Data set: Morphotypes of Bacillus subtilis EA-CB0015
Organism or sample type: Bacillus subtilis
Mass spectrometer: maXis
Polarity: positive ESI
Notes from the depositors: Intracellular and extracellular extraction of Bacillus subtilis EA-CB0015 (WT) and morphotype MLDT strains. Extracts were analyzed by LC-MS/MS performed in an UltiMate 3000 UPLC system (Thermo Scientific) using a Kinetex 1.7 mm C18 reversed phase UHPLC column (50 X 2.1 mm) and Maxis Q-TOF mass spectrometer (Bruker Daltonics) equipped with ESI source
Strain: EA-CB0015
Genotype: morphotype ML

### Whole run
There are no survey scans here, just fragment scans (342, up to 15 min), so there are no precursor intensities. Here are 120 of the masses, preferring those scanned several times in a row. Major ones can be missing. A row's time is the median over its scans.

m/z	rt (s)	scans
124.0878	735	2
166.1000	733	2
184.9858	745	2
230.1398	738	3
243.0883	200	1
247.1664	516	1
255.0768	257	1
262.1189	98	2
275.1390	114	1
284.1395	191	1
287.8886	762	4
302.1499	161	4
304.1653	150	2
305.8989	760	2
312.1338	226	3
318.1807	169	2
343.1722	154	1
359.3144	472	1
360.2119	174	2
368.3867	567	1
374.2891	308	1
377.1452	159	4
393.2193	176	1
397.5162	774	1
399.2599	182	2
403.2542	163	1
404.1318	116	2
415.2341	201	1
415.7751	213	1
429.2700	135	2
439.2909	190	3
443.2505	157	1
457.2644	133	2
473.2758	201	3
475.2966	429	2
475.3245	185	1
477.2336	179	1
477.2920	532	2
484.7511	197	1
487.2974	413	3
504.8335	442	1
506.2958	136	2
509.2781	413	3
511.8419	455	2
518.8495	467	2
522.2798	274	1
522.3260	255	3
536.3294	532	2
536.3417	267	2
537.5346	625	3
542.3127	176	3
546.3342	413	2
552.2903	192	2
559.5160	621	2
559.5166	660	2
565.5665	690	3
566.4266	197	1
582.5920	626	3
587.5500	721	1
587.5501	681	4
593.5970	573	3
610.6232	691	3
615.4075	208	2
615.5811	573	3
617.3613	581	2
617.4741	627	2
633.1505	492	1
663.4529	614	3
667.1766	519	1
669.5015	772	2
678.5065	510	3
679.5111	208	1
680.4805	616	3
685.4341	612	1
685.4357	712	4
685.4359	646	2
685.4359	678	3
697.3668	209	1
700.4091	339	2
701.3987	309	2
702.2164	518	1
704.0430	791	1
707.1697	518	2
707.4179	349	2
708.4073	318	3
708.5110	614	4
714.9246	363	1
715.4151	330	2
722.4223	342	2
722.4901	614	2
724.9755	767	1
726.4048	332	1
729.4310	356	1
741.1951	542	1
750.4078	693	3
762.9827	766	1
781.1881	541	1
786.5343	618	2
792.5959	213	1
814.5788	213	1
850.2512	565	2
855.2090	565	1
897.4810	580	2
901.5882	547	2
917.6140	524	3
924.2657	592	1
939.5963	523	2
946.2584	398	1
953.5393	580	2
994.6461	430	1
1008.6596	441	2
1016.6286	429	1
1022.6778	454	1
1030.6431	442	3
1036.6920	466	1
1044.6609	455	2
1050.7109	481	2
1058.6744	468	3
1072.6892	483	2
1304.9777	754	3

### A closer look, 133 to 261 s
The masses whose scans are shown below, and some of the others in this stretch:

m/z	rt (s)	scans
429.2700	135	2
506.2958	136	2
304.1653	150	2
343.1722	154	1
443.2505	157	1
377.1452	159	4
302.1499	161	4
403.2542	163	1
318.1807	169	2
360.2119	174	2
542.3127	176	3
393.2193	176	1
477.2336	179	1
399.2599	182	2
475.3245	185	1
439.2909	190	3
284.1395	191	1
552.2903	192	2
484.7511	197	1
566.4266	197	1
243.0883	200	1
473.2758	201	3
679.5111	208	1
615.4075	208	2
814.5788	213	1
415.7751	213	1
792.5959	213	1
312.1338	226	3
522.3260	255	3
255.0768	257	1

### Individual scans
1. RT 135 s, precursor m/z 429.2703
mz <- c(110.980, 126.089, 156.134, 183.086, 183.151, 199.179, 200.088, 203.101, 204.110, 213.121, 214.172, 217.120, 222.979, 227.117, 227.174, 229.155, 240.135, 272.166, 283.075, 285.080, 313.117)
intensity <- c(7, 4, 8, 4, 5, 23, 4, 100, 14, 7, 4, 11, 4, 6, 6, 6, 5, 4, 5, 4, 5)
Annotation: Composition C20H37N4O6+; not identified further. A better scan would help confirm this.

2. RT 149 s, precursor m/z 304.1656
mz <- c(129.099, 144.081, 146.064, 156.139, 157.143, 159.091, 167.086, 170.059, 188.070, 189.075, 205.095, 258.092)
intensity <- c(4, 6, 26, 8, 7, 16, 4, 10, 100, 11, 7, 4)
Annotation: Fragments: 188.070 C11H10NO2+, 170.059 C11H8NO+, 159.091 C10H11N2+. Tentatively Val-trp, CC(C)C(N)C(=O)NC(Cc1c[nH]c2ccccc12)C(=O)O or a related isomer (C16H21N3O3, [M+H]+). Likely class: Carboxylic acids and derivatives.

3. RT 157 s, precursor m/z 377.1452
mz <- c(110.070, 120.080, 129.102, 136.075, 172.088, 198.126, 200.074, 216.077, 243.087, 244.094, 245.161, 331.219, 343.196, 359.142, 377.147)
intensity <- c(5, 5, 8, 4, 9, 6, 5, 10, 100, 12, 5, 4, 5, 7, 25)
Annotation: Peaks explained: 244.094 C9H14N3O5+, 216.077 C11H10N3O2+, 172.088 C10H10N3+, 129.102 C6H13N2O+. [M+H]+ of C17H20N4O6, probably Riboflavin, Cc1cc2nc3c(=O)[nH]c(=O)nc-3n(CC(O)C(O)C(O)CO)c2cc1C. Likely class: Pteridines and derivatives.
Ranked candidates for C17H20N4O6 [M+H]+: 76% Riboflavin, Cc1cc2nc3c(=O)[nH]c(=O)nc-3n(CC(O)C(O)C(O)CO)c2cc1C; 6% Cc1cc2nc(-c3nnco3)c(=O)n(CC(O)C(O)C(O)CO)c2cc1C; 5% Cc1cc2nc3[nH]c(=O)n(CC(O)C(O)C(O)CO)c(=O)c3nc2cc1C; 13% other

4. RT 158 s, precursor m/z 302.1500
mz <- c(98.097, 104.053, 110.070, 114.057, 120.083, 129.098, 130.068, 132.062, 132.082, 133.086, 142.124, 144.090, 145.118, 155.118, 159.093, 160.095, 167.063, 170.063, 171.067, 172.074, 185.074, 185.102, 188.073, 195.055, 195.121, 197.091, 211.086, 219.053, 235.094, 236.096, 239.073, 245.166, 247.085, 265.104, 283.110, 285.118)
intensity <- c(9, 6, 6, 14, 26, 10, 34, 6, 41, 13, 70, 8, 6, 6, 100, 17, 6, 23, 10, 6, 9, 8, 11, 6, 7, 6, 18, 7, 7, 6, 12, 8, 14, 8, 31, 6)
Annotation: Mass differences fit C3H9NO2 to 211.086. Fragments: 159.093 C10H11N2+, 142.124 C8H16NO+. Best ion formula, uncertain: C16H20N3O3+. Likely class: Carboxylic acids and derivatives.
Ranked candidates for C16H19N3O3 [M+H]+: 20% trp-pro, NC(Cc1c[nH]c2ccccc12)C(=O)N1CCCC1C(=O)O; 80% other

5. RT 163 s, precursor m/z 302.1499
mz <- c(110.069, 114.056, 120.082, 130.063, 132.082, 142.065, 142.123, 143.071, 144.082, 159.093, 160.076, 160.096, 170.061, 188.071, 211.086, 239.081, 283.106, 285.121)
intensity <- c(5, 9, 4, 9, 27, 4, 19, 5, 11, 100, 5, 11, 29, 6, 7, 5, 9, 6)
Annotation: Tentatively trp-pro, NC(Cc1c[nH]c2ccccc12)C(=O)N1CCCC1C(=O)O or a related isomer (C16H19N3O3, [M+H]+). Likely class: Carboxylic acids and derivatives.

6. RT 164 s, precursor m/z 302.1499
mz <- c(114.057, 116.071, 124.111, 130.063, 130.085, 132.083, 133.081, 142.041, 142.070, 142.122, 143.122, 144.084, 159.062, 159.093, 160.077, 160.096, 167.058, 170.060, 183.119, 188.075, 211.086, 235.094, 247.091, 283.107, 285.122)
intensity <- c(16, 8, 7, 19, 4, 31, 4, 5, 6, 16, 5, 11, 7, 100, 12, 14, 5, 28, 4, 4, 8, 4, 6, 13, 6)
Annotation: Tentatively trp-pro, NC(Cc1c[nH]c2ccccc12)C(=O)N1CCCC1C(=O)O or a related isomer (C16H19N3O3, [M+H]+).

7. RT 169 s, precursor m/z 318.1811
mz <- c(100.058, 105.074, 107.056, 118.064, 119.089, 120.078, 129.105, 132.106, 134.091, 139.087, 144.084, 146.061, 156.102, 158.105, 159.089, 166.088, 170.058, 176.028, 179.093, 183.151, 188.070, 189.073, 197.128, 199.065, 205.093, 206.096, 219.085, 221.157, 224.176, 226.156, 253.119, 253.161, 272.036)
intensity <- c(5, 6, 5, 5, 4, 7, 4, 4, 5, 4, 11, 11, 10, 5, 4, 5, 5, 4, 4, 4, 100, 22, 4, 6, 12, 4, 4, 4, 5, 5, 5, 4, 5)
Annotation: Best ion formula, uncertain: C17H24N3O3+.

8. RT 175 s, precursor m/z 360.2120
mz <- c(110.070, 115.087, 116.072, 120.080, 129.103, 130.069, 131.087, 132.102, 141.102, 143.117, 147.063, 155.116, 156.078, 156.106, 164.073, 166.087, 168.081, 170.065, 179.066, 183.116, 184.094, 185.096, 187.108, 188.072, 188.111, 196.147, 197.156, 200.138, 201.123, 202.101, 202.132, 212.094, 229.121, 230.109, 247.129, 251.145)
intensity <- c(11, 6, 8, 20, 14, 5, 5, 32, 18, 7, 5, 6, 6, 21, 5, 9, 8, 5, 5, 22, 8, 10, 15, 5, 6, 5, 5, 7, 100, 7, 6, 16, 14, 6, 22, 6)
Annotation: Fragment formulas: 201.123 C9H17N2O3+, 132.102 C6H14NO2+. Best ion formula, uncertain: C16H30N3O6+.
Ranked candidates for C16H29N3O6 [M+H]+: 14% Asp-Ile-Leu, CCC(C)C(NC(=O)C(N)CC(=O)O)C(=O)NC(CC(C)C)C(=O)O; 11% Asp-Leu-Leu, CC(C)CC(NC(=O)C(CC(C)C)NC(=O)C(N)CC(=O)O)C(=O)O; 10% Asp-Ile-Ile, CCC(C)C(NC(=O)C(NC(=O)C(N)CC(=O)O)C(C)CC)C(=O)O; 6% Leu-Asp-Leu, CC(C)CC(N)C(=O)NC(CC(=O)O)C(=O)NC(CC(C)C)C(=O)O; 3% Leu-Asp-Ile, CCC(C)C(NC(=O)C(CC(=O)O)NC(=O)C(N)CC(C)C)C(=O)O; 56% other

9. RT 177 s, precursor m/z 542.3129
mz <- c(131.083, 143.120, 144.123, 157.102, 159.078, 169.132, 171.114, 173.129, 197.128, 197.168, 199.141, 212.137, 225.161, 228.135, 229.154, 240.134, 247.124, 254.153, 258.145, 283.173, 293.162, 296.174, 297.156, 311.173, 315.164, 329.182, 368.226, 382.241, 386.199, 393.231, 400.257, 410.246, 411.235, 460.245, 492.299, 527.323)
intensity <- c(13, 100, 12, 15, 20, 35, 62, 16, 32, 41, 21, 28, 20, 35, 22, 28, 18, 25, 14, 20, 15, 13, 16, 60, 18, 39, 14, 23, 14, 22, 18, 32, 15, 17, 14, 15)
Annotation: By mass alone: 157.102 C12H13+, 143.120 C7H15N2O+. No formula scored well. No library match.

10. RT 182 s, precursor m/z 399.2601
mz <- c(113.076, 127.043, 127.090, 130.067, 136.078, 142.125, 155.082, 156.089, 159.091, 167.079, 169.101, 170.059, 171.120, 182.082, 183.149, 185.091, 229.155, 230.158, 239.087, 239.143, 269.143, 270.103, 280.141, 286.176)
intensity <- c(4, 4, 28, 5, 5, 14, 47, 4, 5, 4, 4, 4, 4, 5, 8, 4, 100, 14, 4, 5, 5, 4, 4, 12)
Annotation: Likely formula C19H34N4O5 ([M+H]+, ion C19H35N4O5+).
Ranked candidates for C19H34N4O5 [M+H]+: 16% CCC(C)C(NC(=O)C1CCCN1C(=O)C(NC(=O)C(C)N)C(C)C)C(=O)O; 5% CCC(C)C(N)C(=O)NCC(=O)N1CCCC1C(=O)NC(C(=O)O)C(C)CC (in silico); 79% other

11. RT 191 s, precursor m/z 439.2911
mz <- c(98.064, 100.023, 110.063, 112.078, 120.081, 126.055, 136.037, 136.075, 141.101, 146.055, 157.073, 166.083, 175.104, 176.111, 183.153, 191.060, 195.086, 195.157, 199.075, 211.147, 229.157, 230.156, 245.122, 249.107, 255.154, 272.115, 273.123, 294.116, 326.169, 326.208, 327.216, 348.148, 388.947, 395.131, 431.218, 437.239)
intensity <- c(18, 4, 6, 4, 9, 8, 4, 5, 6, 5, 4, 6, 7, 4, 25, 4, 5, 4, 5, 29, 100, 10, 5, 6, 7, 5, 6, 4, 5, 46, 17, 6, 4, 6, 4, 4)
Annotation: Fragment formulas: 327.216 C18H31O5+, 326.208 C16H28N3O4+, 230.156 C15H20NO+, 229.157 C11H21N2O3+, 211.147 C16H19+, 120.081 C8H10N+. Best ion formula, uncertain: C22H39N4O5+.
Ranked candidates for C22H38N4O5 [M+H]+: 7% CC(C)CC(N)C(=O)N1CCCC1C(=O)N1CCCC1C(=O)NC(CC(C)C)C(=O)O; 4% CCC(C)C(N)C(=O)N1CCCC1C(=O)N1CCCC1C(=O)NC(C(=O)O)C(C)CC (in silico); 3% CCC(C)C(N)C(=O)N1CCCC1C(=O)N1CCCC1C(=O)NC(CC(C)C)C(=O)O (in silico); 86% other

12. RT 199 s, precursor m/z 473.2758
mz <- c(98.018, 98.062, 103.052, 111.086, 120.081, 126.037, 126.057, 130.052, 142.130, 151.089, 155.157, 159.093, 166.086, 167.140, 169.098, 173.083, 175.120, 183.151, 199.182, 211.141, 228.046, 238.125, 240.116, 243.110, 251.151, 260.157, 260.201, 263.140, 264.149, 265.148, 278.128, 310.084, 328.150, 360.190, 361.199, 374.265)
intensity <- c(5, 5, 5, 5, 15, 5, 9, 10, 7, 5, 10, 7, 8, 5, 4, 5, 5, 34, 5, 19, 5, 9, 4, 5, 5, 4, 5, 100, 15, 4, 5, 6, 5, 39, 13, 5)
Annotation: Likely formula C25H36N4O5 ([M+H]+, ion C25H37N4O5+). A better scan would help confirm this.
Ranked candidates for C25H36N4O5 [M+H]+: 6% CCC(C)C(N)C(=O)N1CCCC1C(=O)N1CCCC1C(=O)NC(Cc1ccccc1)C(=O)O (in silico); 5% CC(C)CC(N)C(=O)N1CCCC1C(=O)N1CCCC1C(=O)NC(Cc1ccccc1)C(=O)O (in silico); 89% other

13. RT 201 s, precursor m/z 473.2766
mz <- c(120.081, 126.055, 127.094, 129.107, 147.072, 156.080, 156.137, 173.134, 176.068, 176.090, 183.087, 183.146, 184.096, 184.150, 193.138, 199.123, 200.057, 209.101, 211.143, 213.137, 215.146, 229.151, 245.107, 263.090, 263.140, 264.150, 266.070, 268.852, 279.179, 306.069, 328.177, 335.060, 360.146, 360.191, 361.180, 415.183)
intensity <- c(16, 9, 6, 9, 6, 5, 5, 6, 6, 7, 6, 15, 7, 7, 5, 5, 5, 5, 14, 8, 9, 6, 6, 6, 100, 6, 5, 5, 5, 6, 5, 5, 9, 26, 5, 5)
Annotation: Likely formula C25H36N4O5 ([M+H]+, ion C25H37N4O5+). A better scan would help confirm this.
Ranked candidates for C25H36N4O5 [M+H]+: 6% CCC(C)C(N)C(=O)N1CCCC1C(=O)N1CCCC1C(=O)NC(Cc1ccccc1)C(=O)O (in silico); 5% CC(C)CC(N)C(=O)N1CCCC1C(=O)N1CCCC1C(=O)NC(Cc1ccccc1)C(=O)O (in silico); 89% other

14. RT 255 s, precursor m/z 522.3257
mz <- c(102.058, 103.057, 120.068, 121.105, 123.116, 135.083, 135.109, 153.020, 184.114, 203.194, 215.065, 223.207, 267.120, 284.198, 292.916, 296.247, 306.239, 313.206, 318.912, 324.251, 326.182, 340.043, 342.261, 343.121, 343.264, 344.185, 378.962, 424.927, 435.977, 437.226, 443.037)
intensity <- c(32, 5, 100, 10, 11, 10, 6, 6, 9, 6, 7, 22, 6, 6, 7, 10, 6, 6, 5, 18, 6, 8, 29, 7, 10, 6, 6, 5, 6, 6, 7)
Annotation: Mass differences fit C6H12O6 to 342.261. Best ion formula, uncertain: C25H48NO10+. A better scan would help confirm this. Much of the strong signal is not assigned to this ion.

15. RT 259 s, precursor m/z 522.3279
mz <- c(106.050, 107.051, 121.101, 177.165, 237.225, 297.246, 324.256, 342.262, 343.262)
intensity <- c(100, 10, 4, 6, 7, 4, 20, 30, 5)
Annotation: Assigned product ions: 342.262 C19H36NO4+, 324.256 C19H34NO3+, 177.165 C13H21+, 106.050 C3H8NO3+. Likely formula C25H47NO10 ([M+H]+, ion C25H48NO10+). Likely class: Fatty Acyls.

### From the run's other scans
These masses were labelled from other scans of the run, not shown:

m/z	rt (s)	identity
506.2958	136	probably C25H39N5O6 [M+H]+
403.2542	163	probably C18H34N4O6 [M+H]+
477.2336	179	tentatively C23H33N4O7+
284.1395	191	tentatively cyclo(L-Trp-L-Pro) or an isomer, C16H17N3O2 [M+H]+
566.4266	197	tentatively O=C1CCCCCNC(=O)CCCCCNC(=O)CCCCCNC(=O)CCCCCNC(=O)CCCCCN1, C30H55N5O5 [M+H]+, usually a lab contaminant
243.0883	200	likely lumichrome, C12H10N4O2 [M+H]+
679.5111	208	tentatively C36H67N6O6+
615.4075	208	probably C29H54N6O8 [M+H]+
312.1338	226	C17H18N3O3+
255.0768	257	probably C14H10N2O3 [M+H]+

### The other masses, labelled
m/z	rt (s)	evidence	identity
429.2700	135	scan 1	probably C20H37N4O6+
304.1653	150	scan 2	tentatively Val-trp or an isomer, C16H21N3O3 [M+H]+
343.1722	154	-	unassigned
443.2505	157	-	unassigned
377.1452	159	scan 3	likely Riboflavin, C17H20N4O6 [M+H]+
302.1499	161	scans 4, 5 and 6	tentatively trp-pro or an isomer, C16H19N3O3 [M+H]+
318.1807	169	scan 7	tentatively C17H24N3O3+
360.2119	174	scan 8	tentatively C16H30N3O6+
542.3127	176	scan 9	unassigned
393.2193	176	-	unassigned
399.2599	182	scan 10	probably C19H34N4O5 [M+H]+
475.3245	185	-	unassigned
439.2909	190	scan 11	tentatively C22H39N4O5+
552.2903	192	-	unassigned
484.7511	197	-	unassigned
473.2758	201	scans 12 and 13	probably C25H36N4O5 [M+H]+
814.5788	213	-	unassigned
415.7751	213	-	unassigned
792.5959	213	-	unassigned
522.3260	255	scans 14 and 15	probably C25H47NO10 [M+H]+